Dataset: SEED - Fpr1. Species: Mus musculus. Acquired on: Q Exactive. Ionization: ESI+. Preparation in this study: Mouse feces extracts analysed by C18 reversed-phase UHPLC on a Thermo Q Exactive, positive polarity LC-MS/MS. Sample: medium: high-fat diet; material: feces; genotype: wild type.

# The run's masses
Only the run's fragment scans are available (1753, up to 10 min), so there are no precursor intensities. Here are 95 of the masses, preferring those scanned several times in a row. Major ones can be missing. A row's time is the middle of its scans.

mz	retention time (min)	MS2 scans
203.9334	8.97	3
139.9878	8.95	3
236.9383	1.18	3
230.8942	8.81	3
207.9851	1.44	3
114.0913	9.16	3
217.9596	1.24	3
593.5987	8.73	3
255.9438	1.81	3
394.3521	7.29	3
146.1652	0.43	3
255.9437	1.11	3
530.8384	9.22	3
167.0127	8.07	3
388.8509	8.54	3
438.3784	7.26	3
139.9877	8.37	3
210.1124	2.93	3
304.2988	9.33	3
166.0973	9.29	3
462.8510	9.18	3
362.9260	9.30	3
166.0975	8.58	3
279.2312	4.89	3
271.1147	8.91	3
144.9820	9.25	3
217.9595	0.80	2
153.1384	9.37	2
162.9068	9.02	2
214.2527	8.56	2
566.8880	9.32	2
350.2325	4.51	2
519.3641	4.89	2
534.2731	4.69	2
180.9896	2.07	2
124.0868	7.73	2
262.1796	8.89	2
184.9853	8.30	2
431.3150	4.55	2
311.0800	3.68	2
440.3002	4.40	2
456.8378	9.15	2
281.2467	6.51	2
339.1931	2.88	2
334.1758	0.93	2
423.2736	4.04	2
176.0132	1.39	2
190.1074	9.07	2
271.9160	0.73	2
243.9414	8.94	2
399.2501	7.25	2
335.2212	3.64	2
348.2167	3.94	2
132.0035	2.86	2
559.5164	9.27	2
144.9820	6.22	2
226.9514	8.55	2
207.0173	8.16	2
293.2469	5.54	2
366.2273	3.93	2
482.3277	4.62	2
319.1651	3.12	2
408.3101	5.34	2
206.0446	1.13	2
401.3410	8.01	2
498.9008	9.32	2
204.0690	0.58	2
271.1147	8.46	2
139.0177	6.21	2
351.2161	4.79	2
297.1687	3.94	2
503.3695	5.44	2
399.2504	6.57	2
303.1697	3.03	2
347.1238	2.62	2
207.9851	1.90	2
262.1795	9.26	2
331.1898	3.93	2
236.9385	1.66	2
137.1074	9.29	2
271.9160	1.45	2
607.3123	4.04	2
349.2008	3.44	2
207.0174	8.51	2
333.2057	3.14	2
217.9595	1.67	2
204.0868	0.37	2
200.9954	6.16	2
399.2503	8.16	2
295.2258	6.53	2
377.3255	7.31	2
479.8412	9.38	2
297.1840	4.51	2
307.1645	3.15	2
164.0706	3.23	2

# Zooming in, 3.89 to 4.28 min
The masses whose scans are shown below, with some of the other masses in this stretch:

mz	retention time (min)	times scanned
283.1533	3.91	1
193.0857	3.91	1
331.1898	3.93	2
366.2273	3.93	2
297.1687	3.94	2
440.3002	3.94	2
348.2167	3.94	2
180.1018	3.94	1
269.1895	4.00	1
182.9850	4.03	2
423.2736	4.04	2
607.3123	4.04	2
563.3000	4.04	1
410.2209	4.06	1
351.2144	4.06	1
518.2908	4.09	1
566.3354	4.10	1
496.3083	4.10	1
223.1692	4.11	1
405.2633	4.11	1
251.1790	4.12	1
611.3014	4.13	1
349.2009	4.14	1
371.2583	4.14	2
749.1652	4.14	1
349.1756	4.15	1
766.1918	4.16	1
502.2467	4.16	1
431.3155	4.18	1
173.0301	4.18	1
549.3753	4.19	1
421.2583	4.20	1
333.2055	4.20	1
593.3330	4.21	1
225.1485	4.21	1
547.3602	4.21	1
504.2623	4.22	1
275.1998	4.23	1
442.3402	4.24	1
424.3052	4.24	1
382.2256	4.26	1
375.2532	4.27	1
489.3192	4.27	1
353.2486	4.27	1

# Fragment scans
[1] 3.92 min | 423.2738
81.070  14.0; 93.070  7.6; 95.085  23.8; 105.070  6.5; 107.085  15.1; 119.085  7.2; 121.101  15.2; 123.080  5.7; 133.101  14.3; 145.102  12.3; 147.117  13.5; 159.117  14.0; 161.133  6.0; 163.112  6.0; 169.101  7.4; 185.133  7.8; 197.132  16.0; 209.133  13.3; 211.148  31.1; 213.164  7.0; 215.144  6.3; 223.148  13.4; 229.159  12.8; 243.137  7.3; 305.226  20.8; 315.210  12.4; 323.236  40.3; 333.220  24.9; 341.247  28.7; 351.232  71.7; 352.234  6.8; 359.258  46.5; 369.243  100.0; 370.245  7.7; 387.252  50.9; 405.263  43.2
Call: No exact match. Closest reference: 3a-7,12-diketo-cholanic-acid, CC(CCC(=O)O)C1CCC2C3C(=O)CC4CC(O)CCC4(C)C3CC(=O)C12C ([M+H]+ 405.2636), shifted by +18.0106 (+H2O). Ion formula C24H39O6+. Suggests water added: a hydrated form, or a less dehydrated ion of the same compound. The link is tentative.
Assigned peaks:
  93.070 = C7H9+
  95.085 = C7H11+
  105.070 = C8H9+
  107.085 = C8H11+
  119.085 = C9H11+
  121.101 = C9H13+
  123.080 = C8H11O+
  133.101 = C10H13+
  145.102 = C11H13+
  147.117 = C11H15+
  159.117 = C12H15+
  161.133 = C12H17+
  163.112 = C11H15O+
  169.101 = C13H13+
  185.133 = C14H17+
  197.132 = C15H17+
  209.133 = C16H17+
  211.148 = C16H19+
  215.144 = C15H19O+
  223.148 = C17H19+
  229.159 = C16H21O+
  305.226 = C23H29+
  323.236 = C23H31O+
  341.247 = C23H33O2+
  351.232 = C24H31O2+
  359.258 = C23H35O3+ (loss of CH2O2 + H2O)
  369.243 = C24H33O3+ (loss of 3 H2O)
  387.252 = C24H35O4+ (loss of 2 H2O)
  405.263 = C24H37O5+ (loss of H2O)

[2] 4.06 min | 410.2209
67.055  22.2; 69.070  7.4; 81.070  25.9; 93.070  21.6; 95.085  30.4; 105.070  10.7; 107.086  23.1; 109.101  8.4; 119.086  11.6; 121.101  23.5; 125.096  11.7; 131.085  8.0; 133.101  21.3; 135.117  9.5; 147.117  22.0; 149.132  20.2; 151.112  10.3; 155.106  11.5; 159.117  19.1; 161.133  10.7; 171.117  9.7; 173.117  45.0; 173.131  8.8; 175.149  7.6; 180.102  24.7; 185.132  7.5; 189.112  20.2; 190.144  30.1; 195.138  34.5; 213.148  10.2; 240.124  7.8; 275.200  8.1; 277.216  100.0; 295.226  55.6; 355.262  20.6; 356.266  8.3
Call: Ion formula C18H36NO7S+; adduct and structure open. Estimated probability 0.90.
Assigned peaks:
  67.055 = C5H7+
  69.070 = C5H9+
  81.070 = C6H9+
  93.070 = C7H9+
  95.085 = C7H11+
  105.070 = C8H9+
  107.086 = C8H11+
  109.101 = C8H13+
  119.086 = C9H11+
  121.101 = C9H13+
  125.096 = C8H13O+
  131.085 = C10H11+
  133.101 = C10H13+
  135.117 = C10H15+
  147.117 = C11H15+
  149.132 = C11H17+
  151.112 = C10H15O+
  155.106 = C9H15O2+
  159.117 = C12H15+
  161.133 = C12H17+
  171.117 = C13H15+
  173.117 = C9H17O3+
  175.149 = C13H19+
  180.102 = C10H14NO2+
  185.132 = C14H17+
  189.112 = C9H17O4+
  190.144 = C9H20NO3+
  195.138 = C12H19O2+
  213.148 = C12H21O3+

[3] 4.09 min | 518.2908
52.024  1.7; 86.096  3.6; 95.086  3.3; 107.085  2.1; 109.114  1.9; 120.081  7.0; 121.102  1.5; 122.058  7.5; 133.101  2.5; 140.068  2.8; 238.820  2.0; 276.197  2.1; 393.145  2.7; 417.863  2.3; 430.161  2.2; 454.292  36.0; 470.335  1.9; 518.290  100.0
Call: Tentative composition C27H45NNaO5S+. Another ion of the same compound would help confirm this. Estimated probability 0.73.
Assigned peaks:
  86.096 = C5H12N+
  95.086 = C7H11+
  107.085 = C8H11+
  120.081 = C8H10N+
  121.102 = C9H13+
  122.058 = C5H9NNaO+
  133.101 = C10H13+
  140.068 = C5H11NNaO2+
  276.197 = C17H26NO2+
  454.292 = C26H41NNaO4+ (loss of CH4OS)
  518.290 = precursor

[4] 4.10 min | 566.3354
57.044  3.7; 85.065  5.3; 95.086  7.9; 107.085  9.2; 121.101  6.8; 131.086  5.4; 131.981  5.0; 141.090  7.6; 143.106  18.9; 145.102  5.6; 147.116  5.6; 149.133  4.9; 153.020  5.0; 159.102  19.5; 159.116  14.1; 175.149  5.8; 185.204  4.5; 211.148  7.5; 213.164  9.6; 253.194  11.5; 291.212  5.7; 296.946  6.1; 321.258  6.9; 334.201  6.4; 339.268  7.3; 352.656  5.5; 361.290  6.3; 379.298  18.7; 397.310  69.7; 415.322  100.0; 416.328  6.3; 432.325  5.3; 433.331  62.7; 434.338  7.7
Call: Tentative composition C27H52NO9S+.

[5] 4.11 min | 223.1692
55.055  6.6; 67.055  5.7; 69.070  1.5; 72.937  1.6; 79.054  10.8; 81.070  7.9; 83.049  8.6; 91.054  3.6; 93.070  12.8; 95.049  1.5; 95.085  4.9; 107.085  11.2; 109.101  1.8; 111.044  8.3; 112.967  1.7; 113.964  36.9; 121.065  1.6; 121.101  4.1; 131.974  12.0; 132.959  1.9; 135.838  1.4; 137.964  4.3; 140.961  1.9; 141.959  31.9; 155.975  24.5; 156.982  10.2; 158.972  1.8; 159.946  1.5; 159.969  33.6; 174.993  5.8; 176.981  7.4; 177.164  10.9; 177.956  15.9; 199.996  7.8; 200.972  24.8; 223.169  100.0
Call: Tentative composition C14H23O2+. Much of the strong signal is not assigned to this ion.

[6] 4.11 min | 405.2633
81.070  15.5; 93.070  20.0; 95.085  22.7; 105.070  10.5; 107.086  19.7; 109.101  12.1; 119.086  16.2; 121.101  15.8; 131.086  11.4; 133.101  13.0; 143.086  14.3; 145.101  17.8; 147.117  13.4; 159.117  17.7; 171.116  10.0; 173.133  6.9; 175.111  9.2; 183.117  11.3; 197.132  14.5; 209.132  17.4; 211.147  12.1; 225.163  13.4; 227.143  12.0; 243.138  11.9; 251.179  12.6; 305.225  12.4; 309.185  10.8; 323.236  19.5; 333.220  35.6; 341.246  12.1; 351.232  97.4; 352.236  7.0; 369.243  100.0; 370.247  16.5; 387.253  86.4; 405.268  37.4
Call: Ion formula C24H37O5+; adduct and structure open. Estimated probability 1.00.
Assigned peaks:
  81.070 = C6H9+
  93.070 = C7H9+
  95.085 = C7H11+
  105.070 = C8H9+
  107.086 = C8H11+
  109.101 = C8H13+
  119.086 = C9H11+
  121.101 = C9H13+
  131.086 = C10H11+
  133.101 = C10H13+
  143.086 = C11H11+
  145.101 = C11H13+
  147.117 = C11H15+
  159.117 = C12H15+
  171.116 = C13H15+
  173.133 = C13H17+
  175.111 = C12H15O+
  183.117 = C14H15+
  197.132 = C15H17+
  209.132 = C16H17+
  211.147 = C16H19+
  225.163 = C17H21+
  227.143 = C16H19O+
  243.138 = C16H19O2+
  305.225 = C23H29+
  309.185 = C21H25O2+
  323.236 = C23H31O+
  333.220 = C24H29O+
  341.246 = C23H33O2+ (loss of CH2O2 + H2O)
  351.232 = C24H31O2+ (loss of 3 H2O)
  369.243 = C24H33O3+ (loss of 2 H2O)
  387.253 = C24H35O4+ (loss of H2O)

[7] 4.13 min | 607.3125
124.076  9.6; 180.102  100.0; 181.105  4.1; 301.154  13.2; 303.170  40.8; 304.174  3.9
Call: Tentative composition C33H43N4O7+. Estimated probability 0.89.
Assigned peaks:
  124.076 = C7H10NO+
  180.102 = C10H14NO2+
  301.154 = C17H21N2O3+
  303.170 = C17H23N2O3+

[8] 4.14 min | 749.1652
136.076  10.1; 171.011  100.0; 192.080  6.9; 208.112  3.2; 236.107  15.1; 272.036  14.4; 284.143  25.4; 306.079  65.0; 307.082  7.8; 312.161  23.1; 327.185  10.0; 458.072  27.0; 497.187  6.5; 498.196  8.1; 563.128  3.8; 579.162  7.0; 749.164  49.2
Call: Level 2: Acid Blue 9 | C37H36N2O9S3 | [M+H]+ | CCN(Cc1cccc(S(=O)(=O)[O-])c1)c1ccc(C(=C2C=CC(=[N+](CC)Cc3cccc(S(=O)(=O)O)c3)C=C2)c2ccccc2S(=O)(=O)O)cc1.
Assigned peaks:
  136.076 = C8H10NO+
  171.011 = C7H7O3S+
  192.080 = C14H10N+
  208.112 = C15H14N+
  236.107 = C16H14NO+
  284.143 = C21H18N+
  306.079 = C15H16NO4S+
  312.161 = C16H26NO3S+
  327.185 = C23H23N2+
  498.196 = C27H32NO6S+
  749.164 = precursor

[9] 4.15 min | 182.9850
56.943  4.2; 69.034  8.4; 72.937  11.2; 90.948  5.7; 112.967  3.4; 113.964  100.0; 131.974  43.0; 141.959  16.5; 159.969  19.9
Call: Reads as inorganic or metal-containing ion. Estimated probability 0.80.

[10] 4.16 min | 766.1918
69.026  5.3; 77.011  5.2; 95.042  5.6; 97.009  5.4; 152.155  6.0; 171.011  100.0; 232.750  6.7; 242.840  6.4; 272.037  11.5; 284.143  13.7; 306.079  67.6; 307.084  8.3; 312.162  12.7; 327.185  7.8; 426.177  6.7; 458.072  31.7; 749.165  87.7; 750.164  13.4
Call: Appears at about the same time as scan 8, and together they fit one molecule, C37H36N2O9S3, as [M+H]+ there and [M+NH4]+ here. Likely Acid Blue 9, CCN(Cc1cccc(S(=O)(=O)O)c1)c1ccc(C(=C2C=CC(=[N+](CC)Cc3cccc(S(=O)(=O)[O-])c3)C=C2)c2ccccc2S(=O)(=O)O)cc1 (C37H36N2O9S3, [M+NH4]+). Estimated probability 0.71.
Assigned peaks:
  171.011 = C7H7O3S+
  312.162 = C16H26NO3S+
  749.165 = C37H37N2O9S3+ (loss of NH3)
  750.164 = C36H36N3O9S3+ (loss of CH4)
Chance of each structure for C37H36N2O9S3 [M+NH4]+:
  Acid Blue 9, CCN(Cc1cccc(S(=O)(=O)O)c1)c1ccc(C(=C2C=CC(=[N+](CC)Cc3cccc(S(=O)(=O)[O-])c3)C=C2)c2ccccc2S(=O)(=O)O)cc1 71%
  CCN(Cc1ccccc1S(=O)(=O)O)c1ccc(C(=C2C=CC(=[N+](CC)Cc3ccccc3S(=O)(=O)O)C=C2)c2ccccc2S(=O)(=O)[O-])cc1 3%
  C.I. Acid Green 5, CCN(Cc1cccc(S(=O)(=O)O)c1)c1ccc(C(=C2C=CC(=[N+](CC)Cc3cccc(S(=O)(=O)[O-])c3)C=C2)c2ccc(S(=O)(=O)O)cc2)cc1 3%
  not listed 23%

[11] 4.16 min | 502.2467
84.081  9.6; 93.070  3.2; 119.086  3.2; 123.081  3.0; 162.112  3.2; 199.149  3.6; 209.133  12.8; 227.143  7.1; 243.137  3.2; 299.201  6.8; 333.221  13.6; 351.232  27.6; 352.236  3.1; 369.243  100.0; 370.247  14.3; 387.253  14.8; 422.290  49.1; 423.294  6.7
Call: Ion formula C24H40NO8S+; adduct and structure open.

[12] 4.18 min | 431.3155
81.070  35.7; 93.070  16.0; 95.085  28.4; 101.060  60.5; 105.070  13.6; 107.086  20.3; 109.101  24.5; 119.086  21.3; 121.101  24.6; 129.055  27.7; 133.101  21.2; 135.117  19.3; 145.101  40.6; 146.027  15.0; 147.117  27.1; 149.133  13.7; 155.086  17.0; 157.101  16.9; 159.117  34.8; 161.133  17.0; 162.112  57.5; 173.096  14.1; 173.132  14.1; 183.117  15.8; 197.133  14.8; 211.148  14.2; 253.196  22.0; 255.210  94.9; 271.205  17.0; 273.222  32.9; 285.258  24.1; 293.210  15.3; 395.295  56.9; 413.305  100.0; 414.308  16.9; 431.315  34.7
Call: Ion formula C27H43O4+; adduct and structure open. Estimated probability 0.99. Likely class: Steroids and steroid derivatives.
Assigned peaks:
  81.070 = C6H9+
  93.070 = C7H9+
  95.085 = C7H11+
  101.060 = C5H9O2+
  105.070 = C8H9+
  107.086 = C8H11+
  109.101 = C8H13+
  119.086 = C9H11+
  121.101 = C9H13+
  129.055 = C6H9O3+
  133.101 = C10H13+
  135.117 = C10H15+
  145.101 = C11H13+
  147.117 = C11H15+
  149.133 = C11H17+
  155.086 = C12H11+
  157.101 = C12H13+
  159.117 = C12H15+
  161.133 = C12H17+
  173.096 = C12H13O+
  173.132 = C13H17+
  183.117 = C14H15+
  197.133 = C15H17+
  211.148 = C16H19+
  253.196 = C19H25+
  255.210 = C19H27+
  271.205 = C19H27O+
  273.222 = C19H29O+
  285.258 = C21H33+
  293.210 = C18H29O3+
  395.295 = C27H39O2+ (loss of 2 H2O)
  413.305 = C27H41O3+ (loss of H2O)
  431.315 = precursor

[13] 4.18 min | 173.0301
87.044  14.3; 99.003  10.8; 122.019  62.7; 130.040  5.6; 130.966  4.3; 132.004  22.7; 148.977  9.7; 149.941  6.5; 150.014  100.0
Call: Reads as inorganic or metal-containing ion. This scan alone may not settle the call. Estimated probability 0.78.

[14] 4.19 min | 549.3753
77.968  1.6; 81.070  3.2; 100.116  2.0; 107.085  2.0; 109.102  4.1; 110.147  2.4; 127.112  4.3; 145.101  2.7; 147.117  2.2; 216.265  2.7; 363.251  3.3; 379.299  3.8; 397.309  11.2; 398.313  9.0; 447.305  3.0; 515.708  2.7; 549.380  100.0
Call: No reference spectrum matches. No confident formula. Low-mass fragments fit 147.117 C11H15+, 145.101 C11H13+, 127.112 C8H15O+, 109.102 C8H13+, 107.085 C8H11+, 81.070 C6H9+.

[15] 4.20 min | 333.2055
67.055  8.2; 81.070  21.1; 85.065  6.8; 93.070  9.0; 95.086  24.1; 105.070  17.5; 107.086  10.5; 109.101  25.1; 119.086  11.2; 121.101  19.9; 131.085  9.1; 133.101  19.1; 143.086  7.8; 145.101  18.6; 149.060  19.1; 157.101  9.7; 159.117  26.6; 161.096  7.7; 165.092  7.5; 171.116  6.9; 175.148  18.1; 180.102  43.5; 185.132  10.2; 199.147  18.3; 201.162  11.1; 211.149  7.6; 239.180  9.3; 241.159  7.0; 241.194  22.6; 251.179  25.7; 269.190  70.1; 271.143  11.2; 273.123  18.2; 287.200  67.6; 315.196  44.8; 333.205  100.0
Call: Ion C20H29O4+, likely [M+H]+ of C20H28O4; structure open. Estimated probability 0.90.
Assigned peaks:
  67.055 = C5H7+
  81.070 = C6H9+
  85.065 = C5H9O+
  93.070 = C7H9+
  95.086 = C7H11+
  105.070 = C8H9+
  107.086 = C8H11+
  109.101 = C8H13+
  119.086 = C9H11+
  121.101 = C9H13+
  131.085 = C10H11+
  133.101 = C10H13+
  143.086 = C11H11+
  145.101 = C11H13+
  149.060 = C9H9O2+
  157.101 = C12H13+
  159.117 = C12H15+
  161.096 = C11H13O+
  171.116 = C13H15+
  175.148 = C13H19+
  185.132 = C14H17+
  199.147 = C15H19+
  211.149 = C16H19+
  239.180 = C18H23+ (loss of C2H6O4)
  241.159 = C17H21O+ (loss of C3H8O3)
  241.194 = C18H25+ (loss of C2H4O4)
  251.179 = C19H23+
  269.190 = C19H25O+ (loss of CH2O2 + H2O)
  287.200 = C19H27O2+ (loss of CH2O2)
  315.196 = C20H27O3+ (loss of H2O)
  333.205 = precursor

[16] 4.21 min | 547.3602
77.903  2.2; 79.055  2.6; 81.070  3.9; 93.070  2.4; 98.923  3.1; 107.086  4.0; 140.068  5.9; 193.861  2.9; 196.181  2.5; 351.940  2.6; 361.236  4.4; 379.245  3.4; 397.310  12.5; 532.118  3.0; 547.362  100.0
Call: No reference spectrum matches. No confident formula. Low-mass fragments fit 107.086 C8H11+, 93.070 C7H9+, 81.070 C6H9+, 79.055 C6H7+.

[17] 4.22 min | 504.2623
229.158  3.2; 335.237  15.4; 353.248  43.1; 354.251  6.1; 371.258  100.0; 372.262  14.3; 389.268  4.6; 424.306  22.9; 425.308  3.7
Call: Tentative composition C24H42NO8S+.

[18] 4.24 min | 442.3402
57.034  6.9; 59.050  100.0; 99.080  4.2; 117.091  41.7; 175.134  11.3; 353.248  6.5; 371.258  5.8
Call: Likely PPG (7), CC(O)COC(C)COC(C)COC(C)COC(C)COC(C)COC(C)CO (C21H44O8, [M+NH4]+). Estimated probability 0.84.
Assigned peaks:
  57.034 = C3H5O+
  59.050 = C3H7O+
  99.080 = C6H11O+
  117.091 = C6H13O2+
  175.134 = C9H19O3+
Chance of each structure for C21H44O8 [M+NH4]+:
  PPG (7), CC(O)COC(C)COC(C)COC(C)COC(C)COC(C)COC(C)CO 84%
  CC(O)COCC(C)OCC(C)OCC(C)OCC(C)OCC(C)OCC(C)O 3%
  not listed 13%

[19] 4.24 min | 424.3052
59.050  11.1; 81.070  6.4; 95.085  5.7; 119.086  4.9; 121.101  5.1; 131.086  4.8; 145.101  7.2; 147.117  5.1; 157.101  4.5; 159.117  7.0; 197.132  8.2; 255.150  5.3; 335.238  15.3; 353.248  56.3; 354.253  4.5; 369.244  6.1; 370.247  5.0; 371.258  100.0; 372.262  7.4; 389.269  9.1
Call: [M+NH4]+ of C24H38O5; probably 3-Dehydrocholic acid, CC(CCC(=O)O)C1CCC2C3C(O)CC4CC(=O)CCC4(C)C3CC(O)C12C or a near isomer. Estimated probability 0.81.
Assigned peaks:
  59.050 = C3H7O+
  81.070 = C6H9+
  95.085 = C7H11+
  119.086 = C9H11+
  121.101 = C9H13+
  131.086 = C10H11+
  145.101 = C11H13+
  147.117 = C11H15+
  157.101 = C12H13+
  159.117 = C12H15+
  197.132 = C15H17+
  335.238 = C24H31O+
  353.248 = C24H33O2+
  371.258 = C24H35O3+ (loss of 2 H2O + NH3)
  389.269 = C24H37O4+ (loss of H2O + NH3)
Chance of each structure for C24H38O5 [M+NH4]+:
  3-Dehydrocholic acid, CC(CCC(=O)O)C1CCC2C3C(O)CC4CC(=O)CCC4(C)C3CC(O)C12C 31%
  6alpha,7alpha-Dihydroxy-3-oxo-5beta-cholan-24-oic Acid, CC(CCC(=O)O)C1CCC2C3C(O)C(O)C4CC(=O)CCC4(C)C3CCC12C 6%
  6beta,12alpha-Dihydroxy-3-oxo-5beta-cholan-24-oic Acid, CC(CCC(=O)O)C1CCC2C3CC(O)C4CC(=O)CCC4(C)C3CC(O)C12C 5%
  CC(CCC(=O)O)C1CCC2C3CCC4CC(O)CC(=O)C4(C)C3CC(O)C12C 5%
  not listed 53%

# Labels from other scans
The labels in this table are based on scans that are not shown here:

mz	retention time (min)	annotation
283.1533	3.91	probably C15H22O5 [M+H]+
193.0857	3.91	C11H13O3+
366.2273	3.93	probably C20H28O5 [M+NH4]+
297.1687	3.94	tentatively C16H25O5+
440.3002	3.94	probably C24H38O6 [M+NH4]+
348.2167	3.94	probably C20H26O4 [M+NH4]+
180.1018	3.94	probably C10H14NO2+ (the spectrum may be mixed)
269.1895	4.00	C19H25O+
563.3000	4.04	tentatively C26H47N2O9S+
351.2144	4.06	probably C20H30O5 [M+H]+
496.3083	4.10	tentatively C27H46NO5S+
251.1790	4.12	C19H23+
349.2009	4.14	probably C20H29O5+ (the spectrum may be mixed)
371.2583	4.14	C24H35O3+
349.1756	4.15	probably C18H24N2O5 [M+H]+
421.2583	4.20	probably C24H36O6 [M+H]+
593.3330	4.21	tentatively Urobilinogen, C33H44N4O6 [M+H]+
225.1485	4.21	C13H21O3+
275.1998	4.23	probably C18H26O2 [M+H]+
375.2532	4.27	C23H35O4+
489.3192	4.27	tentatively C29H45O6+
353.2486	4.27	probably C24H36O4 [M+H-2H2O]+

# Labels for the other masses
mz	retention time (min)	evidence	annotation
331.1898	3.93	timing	probably [M+H-H2O]+ of the molecule that gives 366.2273 (C20H28O5)
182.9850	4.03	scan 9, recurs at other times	probably an inorganic or metal-containing ion (perhaps background, or a peak's tail)
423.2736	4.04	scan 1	C24H39O6+
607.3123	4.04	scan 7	tentatively C33H43N4O7+
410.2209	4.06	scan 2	C18H36NO7S+
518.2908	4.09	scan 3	tentatively C27H45NNaO5S+
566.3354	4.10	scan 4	tentatively C27H52NO9S+
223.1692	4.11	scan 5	tentatively C14H23O2+ (the spectrum may be mixed)
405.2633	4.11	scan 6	C24H37O5+
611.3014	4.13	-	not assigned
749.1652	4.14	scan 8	putatively Acid Blue 9, C37H36N2O9S3 [M+H]+, usually a lab contaminant
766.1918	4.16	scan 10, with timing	probably [M+NH4]+ of the molecule that gives 749.1652 (putatively Acid Blue 9), usually a lab contaminant
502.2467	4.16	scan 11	probably C24H40NO8S+
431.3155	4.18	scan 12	C27H43O4+
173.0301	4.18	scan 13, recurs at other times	probably an inorganic or metal-containing ion (perhaps background, or a peak's tail)
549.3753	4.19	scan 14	not assigned
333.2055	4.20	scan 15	probably C20H28O4 [M+H]+
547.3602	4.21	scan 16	not assigned
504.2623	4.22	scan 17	tentatively C24H42NO8S+
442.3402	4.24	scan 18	likely PPG (7), C21H44O8 [M+NH4]+, usually a lab contaminant
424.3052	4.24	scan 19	likely 3-Dehydrocholic acid or an isomer, C24H38O5 [M+NH4]+
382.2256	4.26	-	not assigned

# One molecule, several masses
- At 3.93 min, 2 masses probably come from one molecule, C20H28O5: 366.2273 [M+NH4]+ and 331.1898 [M+H-H2O]+.
- At 4.14 min, 2 masses probably come from one molecule, putatively Acid Blue 9 (C37H36N2O9S3), usually a lab contaminant: 749.1652 [M+H]+ and 766.1918 [M+NH4]+.